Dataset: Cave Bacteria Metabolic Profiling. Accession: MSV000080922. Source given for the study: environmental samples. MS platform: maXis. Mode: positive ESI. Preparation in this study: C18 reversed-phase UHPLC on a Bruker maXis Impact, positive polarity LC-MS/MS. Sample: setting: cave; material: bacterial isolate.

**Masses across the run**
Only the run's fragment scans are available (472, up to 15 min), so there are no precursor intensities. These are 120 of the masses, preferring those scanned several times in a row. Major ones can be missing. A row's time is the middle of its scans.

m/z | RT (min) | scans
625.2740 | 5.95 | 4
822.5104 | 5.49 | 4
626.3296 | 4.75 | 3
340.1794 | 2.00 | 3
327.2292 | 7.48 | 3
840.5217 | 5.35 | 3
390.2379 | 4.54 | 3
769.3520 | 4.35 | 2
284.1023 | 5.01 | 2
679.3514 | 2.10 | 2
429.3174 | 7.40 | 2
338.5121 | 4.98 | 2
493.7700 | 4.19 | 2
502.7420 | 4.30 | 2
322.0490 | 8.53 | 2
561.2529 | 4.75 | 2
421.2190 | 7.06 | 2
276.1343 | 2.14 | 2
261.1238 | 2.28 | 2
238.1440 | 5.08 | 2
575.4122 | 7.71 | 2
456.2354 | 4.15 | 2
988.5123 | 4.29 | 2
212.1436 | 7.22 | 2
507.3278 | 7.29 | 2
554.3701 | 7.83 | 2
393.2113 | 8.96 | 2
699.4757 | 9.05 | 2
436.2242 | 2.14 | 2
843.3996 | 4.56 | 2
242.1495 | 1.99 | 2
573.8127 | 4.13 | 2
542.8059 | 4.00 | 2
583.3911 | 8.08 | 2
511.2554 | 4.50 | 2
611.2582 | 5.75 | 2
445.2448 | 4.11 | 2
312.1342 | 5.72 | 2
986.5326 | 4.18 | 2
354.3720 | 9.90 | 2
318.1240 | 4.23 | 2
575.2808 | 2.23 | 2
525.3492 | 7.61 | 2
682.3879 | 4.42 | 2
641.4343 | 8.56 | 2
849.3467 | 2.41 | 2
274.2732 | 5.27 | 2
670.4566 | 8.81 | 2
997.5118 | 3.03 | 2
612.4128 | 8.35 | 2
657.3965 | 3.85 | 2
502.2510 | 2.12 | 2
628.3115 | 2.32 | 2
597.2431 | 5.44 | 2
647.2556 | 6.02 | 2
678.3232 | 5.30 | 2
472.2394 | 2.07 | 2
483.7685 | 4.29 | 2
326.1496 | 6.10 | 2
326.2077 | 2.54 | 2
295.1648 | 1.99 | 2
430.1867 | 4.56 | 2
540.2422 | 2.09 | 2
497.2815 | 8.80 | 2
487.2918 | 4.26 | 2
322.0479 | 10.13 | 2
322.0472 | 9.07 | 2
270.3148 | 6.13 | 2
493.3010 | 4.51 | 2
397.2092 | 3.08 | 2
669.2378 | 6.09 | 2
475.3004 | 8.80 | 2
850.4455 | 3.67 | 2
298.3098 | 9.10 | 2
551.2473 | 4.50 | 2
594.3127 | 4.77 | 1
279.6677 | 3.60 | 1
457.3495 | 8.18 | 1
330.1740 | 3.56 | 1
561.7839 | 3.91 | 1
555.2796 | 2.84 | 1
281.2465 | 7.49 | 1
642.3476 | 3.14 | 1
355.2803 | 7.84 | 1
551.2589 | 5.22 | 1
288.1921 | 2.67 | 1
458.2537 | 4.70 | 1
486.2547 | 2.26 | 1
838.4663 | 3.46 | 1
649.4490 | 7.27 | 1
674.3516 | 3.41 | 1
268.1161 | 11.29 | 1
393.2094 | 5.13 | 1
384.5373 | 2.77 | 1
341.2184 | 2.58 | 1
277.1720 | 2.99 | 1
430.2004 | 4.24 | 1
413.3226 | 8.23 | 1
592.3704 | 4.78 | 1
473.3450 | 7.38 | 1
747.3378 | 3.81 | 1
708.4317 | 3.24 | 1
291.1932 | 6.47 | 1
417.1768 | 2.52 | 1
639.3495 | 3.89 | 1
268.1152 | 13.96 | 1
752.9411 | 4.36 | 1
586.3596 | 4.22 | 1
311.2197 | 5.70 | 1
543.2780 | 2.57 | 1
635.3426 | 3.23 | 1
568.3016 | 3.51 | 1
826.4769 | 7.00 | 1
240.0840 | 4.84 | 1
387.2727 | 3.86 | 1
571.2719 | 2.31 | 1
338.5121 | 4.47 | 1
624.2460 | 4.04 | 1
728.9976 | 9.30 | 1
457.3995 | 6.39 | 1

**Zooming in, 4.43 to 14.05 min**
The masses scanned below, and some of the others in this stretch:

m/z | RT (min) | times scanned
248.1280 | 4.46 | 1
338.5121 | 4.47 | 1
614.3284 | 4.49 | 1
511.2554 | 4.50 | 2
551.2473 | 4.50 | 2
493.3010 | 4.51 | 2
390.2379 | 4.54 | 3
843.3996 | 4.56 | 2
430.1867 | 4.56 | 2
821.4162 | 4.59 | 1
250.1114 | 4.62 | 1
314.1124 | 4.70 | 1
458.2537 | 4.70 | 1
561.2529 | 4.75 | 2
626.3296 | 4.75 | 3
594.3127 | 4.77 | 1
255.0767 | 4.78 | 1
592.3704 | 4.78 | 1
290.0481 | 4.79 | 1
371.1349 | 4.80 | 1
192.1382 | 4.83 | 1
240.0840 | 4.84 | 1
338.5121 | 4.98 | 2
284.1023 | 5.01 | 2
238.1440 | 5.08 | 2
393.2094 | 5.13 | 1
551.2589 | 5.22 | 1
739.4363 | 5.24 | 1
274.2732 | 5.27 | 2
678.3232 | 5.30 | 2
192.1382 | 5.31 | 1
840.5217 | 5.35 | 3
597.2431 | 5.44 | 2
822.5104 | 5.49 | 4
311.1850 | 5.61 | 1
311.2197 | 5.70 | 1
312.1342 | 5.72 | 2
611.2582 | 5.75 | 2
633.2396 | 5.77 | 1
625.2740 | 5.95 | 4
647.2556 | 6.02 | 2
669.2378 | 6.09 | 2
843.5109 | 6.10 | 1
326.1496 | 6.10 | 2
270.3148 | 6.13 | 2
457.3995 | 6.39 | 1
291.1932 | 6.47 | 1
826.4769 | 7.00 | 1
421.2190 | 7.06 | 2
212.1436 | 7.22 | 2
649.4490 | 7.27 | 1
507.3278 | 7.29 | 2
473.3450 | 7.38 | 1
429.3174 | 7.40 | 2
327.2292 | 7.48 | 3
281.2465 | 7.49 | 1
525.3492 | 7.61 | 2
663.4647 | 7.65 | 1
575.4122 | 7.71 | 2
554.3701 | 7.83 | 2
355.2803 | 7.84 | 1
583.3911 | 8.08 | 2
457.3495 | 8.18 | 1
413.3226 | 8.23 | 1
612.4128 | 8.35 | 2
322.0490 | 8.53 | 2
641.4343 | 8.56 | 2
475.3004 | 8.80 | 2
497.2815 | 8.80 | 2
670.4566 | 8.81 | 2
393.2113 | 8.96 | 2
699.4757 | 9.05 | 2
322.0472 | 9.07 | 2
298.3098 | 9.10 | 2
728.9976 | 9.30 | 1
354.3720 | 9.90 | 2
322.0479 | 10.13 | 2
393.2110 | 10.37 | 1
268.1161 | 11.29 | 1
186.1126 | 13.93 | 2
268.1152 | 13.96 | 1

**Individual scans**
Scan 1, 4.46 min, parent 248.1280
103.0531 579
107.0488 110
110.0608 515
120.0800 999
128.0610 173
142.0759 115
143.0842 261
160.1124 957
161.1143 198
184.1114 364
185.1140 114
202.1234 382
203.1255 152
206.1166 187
Ion C14H18NO3+, likely [M+H]+ of C14H17NO3; structure open.
Peak assignments: 206.1166 = C12H16NO2+; 202.1234 = C13H16NO+; 184.1114 = C13H14N+; 160.1124 = C11H14N+; 143.0842 = C11H11+; 120.0800 = C8H10N+; 110.0608 = C6H8NO+; 107.0488 = C7H7O+; 103.0531 = C8H7+

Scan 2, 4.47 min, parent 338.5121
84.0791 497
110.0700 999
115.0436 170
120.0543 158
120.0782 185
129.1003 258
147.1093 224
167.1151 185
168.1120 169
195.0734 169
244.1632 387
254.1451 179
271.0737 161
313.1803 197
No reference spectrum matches. No formula scored well. Low-mass fragments fit 84.0791 C5H10N+.

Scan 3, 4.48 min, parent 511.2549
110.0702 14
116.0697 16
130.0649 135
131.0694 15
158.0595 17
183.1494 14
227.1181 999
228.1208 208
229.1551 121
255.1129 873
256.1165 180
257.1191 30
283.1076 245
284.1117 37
Ion C27H35N4O6+, likely [M+H]+ of C27H34N4O6; structure open.
Peak assignments: 283.1076 = C16H15N2O3+; 255.1129 = C15H15N2O2+; 229.1551 = C11H21N2O3+; 227.1181 = C14H15N2O+; 130.0649 = C9H8N+

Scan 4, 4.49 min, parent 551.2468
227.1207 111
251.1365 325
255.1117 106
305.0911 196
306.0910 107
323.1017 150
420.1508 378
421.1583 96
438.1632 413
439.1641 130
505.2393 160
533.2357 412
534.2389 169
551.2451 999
Ion C27H36N4NaO7+, likely [M+Na]+ of C27H36N4O7; structure open. A better scan would help confirm this.
Peak assignments: 551.2451 = C27H36N4NaO7+ precursor; 533.2357 = C27H34N4NaO6+; 505.2393 = C26H34N4NaO5+; 421.1583 = C23H26NaO6+; 420.1508 = C21H23N3NaO5+; 306.0910 = C17H12N3O3+; 227.1207 = C14H15N2O+

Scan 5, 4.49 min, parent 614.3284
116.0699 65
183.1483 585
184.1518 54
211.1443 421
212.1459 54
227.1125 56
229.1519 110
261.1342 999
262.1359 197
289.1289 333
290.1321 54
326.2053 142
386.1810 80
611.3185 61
Best ion formula, uncertain: C30H44N7O7+.
Peak assignments: 211.1443 = C11H19N2O2+; 183.1483 = C10H19N2O+

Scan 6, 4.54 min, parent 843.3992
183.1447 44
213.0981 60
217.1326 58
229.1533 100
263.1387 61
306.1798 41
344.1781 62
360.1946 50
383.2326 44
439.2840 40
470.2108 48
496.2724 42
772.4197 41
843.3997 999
Best ion formula, uncertain: C41H56N8NaO10+. This ion alone may not settle the call.

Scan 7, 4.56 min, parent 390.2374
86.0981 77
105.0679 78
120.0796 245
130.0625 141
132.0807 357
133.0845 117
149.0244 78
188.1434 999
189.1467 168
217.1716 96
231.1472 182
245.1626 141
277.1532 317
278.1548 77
Best ion formula, uncertain: C21H32N3O4+.
Peak assignments: 277.1532 = C15H21N2O3+; 217.1716 = C14H21N2+; 188.1434 = C13H18N+; 149.0244 = C8H5O3+; 132.0807 = C9H10N+; 120.0796 = C8H10N+; 86.0981 = C5H12N+

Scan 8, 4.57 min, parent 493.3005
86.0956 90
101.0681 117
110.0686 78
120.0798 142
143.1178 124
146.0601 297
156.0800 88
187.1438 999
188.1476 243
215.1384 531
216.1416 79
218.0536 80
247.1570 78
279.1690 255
Ion C25H41N4O6+, likely [M+H]+ of C25H40N4O6; structure open. A better scan would help confirm this.
Peak assignments: 215.1384 = C10H19N2O3+; 187.1438 = C9H19N2O2+; 156.0800 = C11H10N+; 146.0601 = C9H8NO+; 143.1178 = C7H15N2O+; 120.0798 = C8H10N+; 86.0956 = C5H12N+

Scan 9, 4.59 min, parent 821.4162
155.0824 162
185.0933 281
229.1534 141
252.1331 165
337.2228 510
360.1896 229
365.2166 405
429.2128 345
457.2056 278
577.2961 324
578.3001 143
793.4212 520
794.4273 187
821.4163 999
Ion C41H57N8O10+, likely [M+H]+ of C41H56N8O10; structure open.
Peak assignments: 821.4163 = C41H57N8O10+ precursor; 793.4212 = C40H57N8O9+; 185.0933 = C8H13N2O3+; 155.0824 = C7H11N2O2+

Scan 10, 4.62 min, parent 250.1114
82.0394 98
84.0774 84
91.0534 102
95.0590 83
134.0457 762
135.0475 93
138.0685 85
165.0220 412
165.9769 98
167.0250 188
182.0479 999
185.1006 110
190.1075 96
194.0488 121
Ion C11H16N5S+, likely [M+H]+ of C11H15N5S; structure open. Class: Imidazopyrimidines.
Candidates for C11H15N5S [M+H]+, with the chance of each: N-(3-methylbut-2-enyl)-2-methylsulfanyl-7H-purin-6-amine, CSc1nc(NCC=C(C)C)c2[nH]cnc2n1 (0.13); other (0.87)
Peak assignments: 194.0488 = C7H8N5S+; 190.1075 = C9H12N5+; 182.0479 = C6H8N5S+; 165.0220 = C6H5N4S+; 134.0457 = C5H4N5+; 95.0590 = C5H7N2+; 91.0534 = C7H7+; 82.0394 = C3H4N3+

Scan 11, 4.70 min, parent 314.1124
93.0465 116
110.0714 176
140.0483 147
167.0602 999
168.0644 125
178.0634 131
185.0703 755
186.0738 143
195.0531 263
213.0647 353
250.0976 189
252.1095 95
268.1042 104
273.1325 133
Tentatively CC(O)C(NC(=O)c1cc2c(cn1)[nH]c1ccccc12)C(=O)O (C16H15N3O4, [M+H]+).
Candidates for C16H15N3O4 [M+H]+, with the chance of each: CC(O)C(NC(=O)c1cc2c(cn1)[nH]c1ccccc12)C(=O)O (0.59); other (0.41)
Peak assignments: 250.0976 = C15H12N3O+; 213.0647 = C12H9N2O2+; 185.0703 = C11H9N2O+; 167.0602 = C11H7N2+; 140.0483 = C10H6N+; 110.0714 = C5H8N3+; 93.0465 = C5H5N2+

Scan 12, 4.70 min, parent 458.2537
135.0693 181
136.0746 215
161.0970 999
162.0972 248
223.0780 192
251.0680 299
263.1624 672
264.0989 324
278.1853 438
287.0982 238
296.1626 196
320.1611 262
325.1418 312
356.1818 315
Ion C26H36NO6+, likely [M+H]+ of C26H35NO6; structure open. A better scan would help confirm this.
Peak assignments: 356.1818 = C21H26NO4+; 325.1418 = C20H21O4+; 296.1626 = C19H22NO2+; 263.1624 = C16H23O3+; 251.0680 = C16H11O3+; 223.0780 = C15H11O2+; 161.0970 = C11H13O+; 136.0746 = C8H10NO+

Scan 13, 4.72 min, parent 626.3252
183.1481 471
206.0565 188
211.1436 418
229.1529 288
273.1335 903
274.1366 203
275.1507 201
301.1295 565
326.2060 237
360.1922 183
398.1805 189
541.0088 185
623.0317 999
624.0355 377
Ion C31H44N7O7+, likely [M+H]+ of C31H43N7O7; structure open.
Peak assignments: 229.1529 = C11H21N2O3+; 211.1436 = C11H19N2O2+; 206.0565 = C9H8N3O3+

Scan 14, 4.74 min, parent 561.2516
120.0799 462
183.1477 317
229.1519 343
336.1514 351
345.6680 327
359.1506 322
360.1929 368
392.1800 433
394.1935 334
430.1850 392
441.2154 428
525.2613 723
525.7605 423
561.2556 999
Formula only (level 4): C33H34F2N2O4, [M+H]+.
Peak assignments: 561.2556 = C33H35F2N2O4+ precursor; 229.1519 = C12H19F2N2+; 183.1477 = C10H19N2O+; 120.0799 = C8H10N+

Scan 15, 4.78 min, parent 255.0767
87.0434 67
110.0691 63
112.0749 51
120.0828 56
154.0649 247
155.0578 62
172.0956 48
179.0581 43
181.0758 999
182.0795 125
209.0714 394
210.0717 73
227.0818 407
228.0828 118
Ion formula C14H11N2O3+; adduct and structure open.
Peak assignments: 227.0818 = C13H11N2O2+; 209.0714 = C13H9N2O+; 181.0758 = C12H9N2+; 154.0649 = C11H8N+

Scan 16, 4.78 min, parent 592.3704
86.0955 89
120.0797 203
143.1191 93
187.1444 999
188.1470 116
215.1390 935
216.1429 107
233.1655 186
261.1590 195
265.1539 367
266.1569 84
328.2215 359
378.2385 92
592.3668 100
Ion C30H50N5O7+, likely [M+H]+ of C30H49N5O7; structure open.
Peak assignments: 592.3668 = C30H50N5O7+ precursor; 233.1655 = C14H21N2O+; 215.1390 = C10H19N2O3+; 187.1444 = C9H19N2O2+; 143.1191 = C7H15N2O+; 120.0797 = C8H10N+; 86.0955 = C5H12N+

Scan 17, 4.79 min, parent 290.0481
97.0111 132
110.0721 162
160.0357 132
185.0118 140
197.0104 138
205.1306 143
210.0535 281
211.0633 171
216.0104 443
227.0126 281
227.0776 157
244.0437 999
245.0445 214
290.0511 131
Ion C14H12NO4S+, likely [M+H]+ of C14H11NO4S; structure open. A better scan would help confirm this.
Candidates for C14H11NO4S [M+H]+, with the chance of each: O=C1C2=C(SCCC(C(=O)O)N2)C(=O)c2ccccc21 (in silico) (0.16); other (0.84)
Peak assignments: 290.0511 = C14H12NO4S+ precursor; 244.0437 = C13H10NO2S+; 216.0104 = C11H6NO2S+; 210.0535 = C13H8NO2+; 97.0111 = C5H5S+

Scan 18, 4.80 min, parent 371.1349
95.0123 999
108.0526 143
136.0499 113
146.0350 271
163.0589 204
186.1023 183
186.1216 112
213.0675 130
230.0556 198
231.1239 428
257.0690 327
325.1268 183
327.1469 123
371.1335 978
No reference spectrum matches. No formula scored well. Precursor loses CO2 to 327.1469, CH2O2 to 325.1268.

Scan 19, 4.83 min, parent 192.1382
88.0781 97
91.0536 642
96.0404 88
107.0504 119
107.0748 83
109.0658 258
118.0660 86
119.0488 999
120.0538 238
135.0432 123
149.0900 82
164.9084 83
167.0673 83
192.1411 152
Ion formula C12H18NO+; adduct and structure open. Class: Benzene and substituted derivatives.
Peak assignments: 119.0488 = C8H7O+; 118.0660 = C8H8N+; 109.0658 = C7H9O+; 107.0504 = C7H7O+; 91.0536 = C7H7+

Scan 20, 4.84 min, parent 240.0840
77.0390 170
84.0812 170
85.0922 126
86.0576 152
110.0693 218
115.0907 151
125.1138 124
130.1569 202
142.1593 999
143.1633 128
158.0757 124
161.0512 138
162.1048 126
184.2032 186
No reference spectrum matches. No formula scored well. Low-mass fragments fit 84.0812 C5H10N+.

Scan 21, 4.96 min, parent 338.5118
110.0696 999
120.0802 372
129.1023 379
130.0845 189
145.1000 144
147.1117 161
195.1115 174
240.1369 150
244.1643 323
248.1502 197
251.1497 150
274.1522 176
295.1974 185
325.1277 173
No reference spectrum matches. No formula scored well.

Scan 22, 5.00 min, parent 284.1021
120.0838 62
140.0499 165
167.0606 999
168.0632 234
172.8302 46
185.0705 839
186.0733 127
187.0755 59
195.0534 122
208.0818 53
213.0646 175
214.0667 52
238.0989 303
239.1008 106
Ion C15H14N3O3+, likely [M+H]+ of C15H13N3O3; structure open. Class: Indoles and derivatives.
Candidates for C15H13N3O3 [M+H]+, with the chance of each: 2-(9H-pyrido[3,4-b]indole-3-carbonylamino)propanoic acid, CC(NC(=O)c1cc2c(cn1)[nH]c1ccccc12)C(=O)O (0.51); CC(NC(=O)c1nccc2c1[nH]c1ccccc12)C(=O)O (in silico) (0.08); other (0.41)
Peak assignments: 238.0989 = C14H12N3O+; 213.0646 = C12H9N2O2+; 195.0534 = C12H7N2O+; 185.0705 = C11H9N2O+; 167.0606 = C11H7N2+; 140.0499 = C10H6N+

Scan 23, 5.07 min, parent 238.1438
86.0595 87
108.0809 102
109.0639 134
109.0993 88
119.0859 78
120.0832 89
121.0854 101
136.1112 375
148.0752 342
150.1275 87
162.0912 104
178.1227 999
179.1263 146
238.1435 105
Ion C13H20NO3+, likely [M+H]+ of C13H19NO3; structure open. A better scan would help confirm this.
Peak assignments: 238.1435 = C13H20NO3+ precursor; 178.1227 = C11H16NO+; 162.0912 = C10H12NO+; 150.1275 = C10H16N+; 148.0752 = C9H10NO+; 136.1112 = C9H14N+; 121.0854 = C5H13O3+; 119.0859 = C9H11+; 109.0639 = C7H9O+; 108.0809 = C7H10N+; 86.0595 = C4H8NO+

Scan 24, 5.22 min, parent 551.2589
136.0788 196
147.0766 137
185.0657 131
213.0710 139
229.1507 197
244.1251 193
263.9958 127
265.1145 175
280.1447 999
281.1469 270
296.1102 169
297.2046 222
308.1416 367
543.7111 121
Ion C28H35N6O6+, likely [M+H]+ of C28H34N6O6; structure open. Class: Carboxylic acids and derivatives. A better scan would help confirm this.
Peak assignments: 280.1447 = C17H18N3O+; 265.1145 = C8H17N4O6+; 244.1251 = C5H18N5O6+; 185.0657 = C6H9N4O3+; 147.0766 = C5H11N2O3+

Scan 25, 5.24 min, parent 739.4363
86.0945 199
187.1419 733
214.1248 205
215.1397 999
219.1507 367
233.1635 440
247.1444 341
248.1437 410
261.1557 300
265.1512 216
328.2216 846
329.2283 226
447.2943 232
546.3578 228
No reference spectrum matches. No formula scored well.

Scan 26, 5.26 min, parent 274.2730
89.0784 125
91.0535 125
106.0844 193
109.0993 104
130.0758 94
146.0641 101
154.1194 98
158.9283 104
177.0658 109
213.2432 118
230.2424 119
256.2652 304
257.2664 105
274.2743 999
Best ion formula, uncertain: C16H36NO2+.

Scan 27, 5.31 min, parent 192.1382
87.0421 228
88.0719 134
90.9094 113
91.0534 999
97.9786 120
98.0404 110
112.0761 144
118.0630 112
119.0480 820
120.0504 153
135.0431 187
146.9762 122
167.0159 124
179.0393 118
[M+H]+ of C12H17NO; a weak lead is DEET, CCN(CC)C(=O)c1cccc(C)c1 or something close to it. Some main peaks are unassigned, so the spectrum may be mixed.

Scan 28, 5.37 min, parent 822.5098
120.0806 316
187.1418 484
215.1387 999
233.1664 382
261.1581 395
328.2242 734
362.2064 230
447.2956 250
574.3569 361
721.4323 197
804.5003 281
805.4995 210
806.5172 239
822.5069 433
Ion C44H68N7O8+, likely [M+H]+ of C44H67N7O8; structure open. Class: Carboxylic acids and derivatives. A better scan would help confirm this.
Peak assignments: 822.5069 = C44H68N7O8+ precursor; 804.5003 = C44H66N7O7+; 721.4323 = C39H57N6O7+; 233.1664 = C14H21N2O+; 215.1387 = C10H19N2O3+; 120.0806 = C8H10N+

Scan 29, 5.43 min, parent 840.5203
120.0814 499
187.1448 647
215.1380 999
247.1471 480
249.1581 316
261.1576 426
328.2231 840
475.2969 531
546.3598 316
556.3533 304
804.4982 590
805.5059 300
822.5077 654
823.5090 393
Ion C44H70N7O9+, likely [M+H]+ of C44H69N7O9; structure open. Class: Carboxylic acids and derivatives.
Peak assignments: 822.5077 = C44H68N7O8+; 804.4982 = C44H66N7O7+; 215.1380 = C10H19N2O3+; 187.1448 = C9H19N2O2+; 120.0814 = C8H10N+

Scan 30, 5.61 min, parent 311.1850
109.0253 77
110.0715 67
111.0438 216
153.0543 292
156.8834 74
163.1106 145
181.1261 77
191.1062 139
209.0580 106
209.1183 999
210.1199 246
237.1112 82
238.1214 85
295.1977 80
Ion C17H27O5+, likely [M+H]+ of C17H26O5; structure open. A better scan would help confirm this.
Peak assignments: 237.1112 = C13H17O4+; 209.1183 = C12H17O3+; 191.1062 = C12H15O2+; 163.1106 = C11H15O+; 153.0543 = C8H9O3+; 111.0438 = C6H7O2+

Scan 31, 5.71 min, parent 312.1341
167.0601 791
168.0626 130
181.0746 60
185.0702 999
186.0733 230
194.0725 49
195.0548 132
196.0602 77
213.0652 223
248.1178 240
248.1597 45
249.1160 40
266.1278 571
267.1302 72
Tentatively CC(C)C(NC(=O)c1cc2c(cn1)[nH]c1ccccc12)C(=O)O (C17H17N3O3, [M+H]+).
Candidates for C17H17N3O3 [M+H]+, with the chance of each: CC(C)C(NC(=O)c1cc2c(cn1)[nH]c1ccccc12)C(=O)O (0.57); CC(C)C(NC(=O)c1nccc2c1[nH]c1ccccc12)C(=O)O (in silico) (0.05); other (0.38)
Peak assignments: 266.1278 = C16H16N3O+; 248.1178 = C16H14N3+; 213.0652 = C12H9N2O2+; 195.0548 = C12H7N2O+; 194.0725 = C12H8N3+; 185.0702 = C11H9N2O+; 181.0746 = C12H9N2+; 167.0601 = C11H7N2+

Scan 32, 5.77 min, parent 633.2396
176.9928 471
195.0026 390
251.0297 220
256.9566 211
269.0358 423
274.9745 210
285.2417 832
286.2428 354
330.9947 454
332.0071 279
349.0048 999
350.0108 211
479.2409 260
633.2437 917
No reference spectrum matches. No formula scored well.

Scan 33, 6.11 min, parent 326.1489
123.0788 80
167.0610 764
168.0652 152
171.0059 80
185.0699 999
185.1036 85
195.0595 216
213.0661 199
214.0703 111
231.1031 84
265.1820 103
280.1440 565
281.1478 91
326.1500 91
Ion C18H20N3O3+, likely [M+H]+ of C18H19N3O3; structure open.
Peak assignments: 326.1500 = C18H20N3O3+ precursor; 280.1440 = C17H18N3O+; 231.1031 = C14H15O3+; 213.0661 = C12H9N2O2+; 185.0699 = C11H9N2O+; 167.0610 = C11H7N2+

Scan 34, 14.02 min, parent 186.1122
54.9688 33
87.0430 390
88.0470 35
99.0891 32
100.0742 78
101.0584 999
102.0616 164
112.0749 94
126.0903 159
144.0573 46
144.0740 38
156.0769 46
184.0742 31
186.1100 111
Ion formula C9H16NO3+; adduct and structure open.
Peak assignments: 126.0903 = C7H12NO+; 112.0749 = C6H10NO+; 101.0584 = C5H9O2+; 100.0742 = C5H10NO+; 87.0430 = C4H7O2+

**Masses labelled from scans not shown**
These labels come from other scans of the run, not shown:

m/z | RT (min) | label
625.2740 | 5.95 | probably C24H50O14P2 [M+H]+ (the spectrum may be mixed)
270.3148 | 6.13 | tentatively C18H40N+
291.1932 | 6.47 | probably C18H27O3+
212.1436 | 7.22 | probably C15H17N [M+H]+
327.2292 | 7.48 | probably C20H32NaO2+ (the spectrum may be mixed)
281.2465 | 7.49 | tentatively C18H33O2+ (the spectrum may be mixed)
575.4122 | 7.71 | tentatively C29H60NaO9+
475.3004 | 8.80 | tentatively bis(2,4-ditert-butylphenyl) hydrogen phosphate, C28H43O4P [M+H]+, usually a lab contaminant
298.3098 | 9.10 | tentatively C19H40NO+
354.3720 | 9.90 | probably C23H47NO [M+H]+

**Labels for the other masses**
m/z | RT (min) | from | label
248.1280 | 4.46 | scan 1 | probably C14H17NO3 [M+H]+
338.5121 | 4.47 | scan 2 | not assigned
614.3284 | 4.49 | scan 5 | tentatively C30H44N7O7+
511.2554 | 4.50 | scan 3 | probably C27H34N4O6 [M+H]+
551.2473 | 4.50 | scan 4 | probably C27H36N4O7 [M+Na]+
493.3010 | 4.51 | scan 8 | probably C25H40N4O6 [M+H]+
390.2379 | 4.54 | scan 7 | tentatively C21H32N3O4+
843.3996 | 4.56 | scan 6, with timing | probably [M+Na]+ of the molecule that gives 821.4162 (C41H56N8O10)
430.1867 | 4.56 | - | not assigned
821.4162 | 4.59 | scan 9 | probably C41H56N8O10 [M+H]+
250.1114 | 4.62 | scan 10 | probably C11H15N5S [M+H]+
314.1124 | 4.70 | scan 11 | tentatively CC(O)C(NC(=O)c1cc2c(cn1)[nH]c1ccccc12)C(=O)O, C16H15N3O4 [M+H]+
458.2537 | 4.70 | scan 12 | probably C26H35NO6 [M+H]+
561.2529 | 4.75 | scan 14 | probably C33H34F2N2O4 [M+H]+
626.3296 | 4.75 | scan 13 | probably C31H43N7O7 [M+H]+
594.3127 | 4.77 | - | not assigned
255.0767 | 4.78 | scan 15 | C14H11N2O3+
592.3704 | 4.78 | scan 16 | probably C30H49N5O7 [M+H]+
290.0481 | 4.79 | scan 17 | probably C14H11NO4S [M+H]+
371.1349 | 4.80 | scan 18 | not assigned
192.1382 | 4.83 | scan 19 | C12H18NO+
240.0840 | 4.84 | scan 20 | not assigned
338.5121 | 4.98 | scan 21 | not assigned
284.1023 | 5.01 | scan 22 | probably C15H13N3O3 [M+H]+
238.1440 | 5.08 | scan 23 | probably C13H19NO3 [M+H]+
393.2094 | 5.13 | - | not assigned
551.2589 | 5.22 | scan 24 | probably C28H34N6O6 [M+H]+
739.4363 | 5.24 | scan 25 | not assigned
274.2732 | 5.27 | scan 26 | tentatively C16H36NO2+
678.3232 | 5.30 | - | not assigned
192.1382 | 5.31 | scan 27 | tentatively DEET or an isomer, C12H17NO [M+H]+ (the spectrum may be mixed)
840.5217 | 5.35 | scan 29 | probably C44H69N7O9 [M+H]+
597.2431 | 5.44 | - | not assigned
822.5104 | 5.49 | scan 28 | probably C44H67N7O8 [M+H]+
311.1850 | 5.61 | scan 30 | probably C17H26O5 [M+H]+
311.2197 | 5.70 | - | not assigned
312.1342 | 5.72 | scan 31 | tentatively CC(C)C(NC(=O)c1cc2c(cn1)[nH]c1ccccc12)C(=O)O, C17H17N3O3 [M+H]+
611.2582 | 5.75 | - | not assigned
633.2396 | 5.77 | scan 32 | not assigned
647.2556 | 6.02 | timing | probably [M+Na]+ of the molecule that gives 625.2740 (C24H50O14P2)
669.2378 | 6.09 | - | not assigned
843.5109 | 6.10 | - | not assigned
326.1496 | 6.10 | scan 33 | probably C18H19N3O3 [M+H]+
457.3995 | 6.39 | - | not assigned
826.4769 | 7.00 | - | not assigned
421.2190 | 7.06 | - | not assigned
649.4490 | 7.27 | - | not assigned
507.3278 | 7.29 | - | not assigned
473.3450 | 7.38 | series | likely a PEG-type polymer or detergent, in a series 44.026 Da apart in neutral mass
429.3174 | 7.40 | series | likely a PEG-type polymer or detergent, in a series 44.026 Da apart in neutral mass
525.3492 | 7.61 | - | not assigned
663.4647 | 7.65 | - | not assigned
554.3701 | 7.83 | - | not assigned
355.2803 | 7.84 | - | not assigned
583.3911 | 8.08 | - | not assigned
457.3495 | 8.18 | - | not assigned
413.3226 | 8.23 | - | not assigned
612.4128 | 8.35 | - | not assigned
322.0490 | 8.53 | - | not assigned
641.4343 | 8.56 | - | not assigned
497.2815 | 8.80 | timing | probably [M+Na]+ of the molecule that gives 475.3004 (C28H43O4P), usually a lab contaminant
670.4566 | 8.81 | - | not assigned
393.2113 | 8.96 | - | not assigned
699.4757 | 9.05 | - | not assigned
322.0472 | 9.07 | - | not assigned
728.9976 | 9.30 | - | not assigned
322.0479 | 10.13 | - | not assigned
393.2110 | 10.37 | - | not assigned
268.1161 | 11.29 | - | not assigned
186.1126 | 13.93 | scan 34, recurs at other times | C9H16NO3+ (perhaps background, or a peak's tail)
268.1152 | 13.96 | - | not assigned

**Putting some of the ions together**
- At 4.59 min, 2 masses probably come from one molecule, C41H56N8O10: 821.4162 [M+H]+ and 843.3996 [M+Na]+.
- At 5.95 min, 2 masses probably come from one molecule, C24H50O14P2: 625.2740 [M+H]+ and 647.2556 [M+Na]+.
- At 8.80 min, 2 masses probably come from one molecule, tentatively bis(2,4-ditert-butylphenyl) hydrogen phosphate (C28H43O4P), usually a lab contaminant: 475.3004 [M+H]+ and 497.2815 [M+Na]+.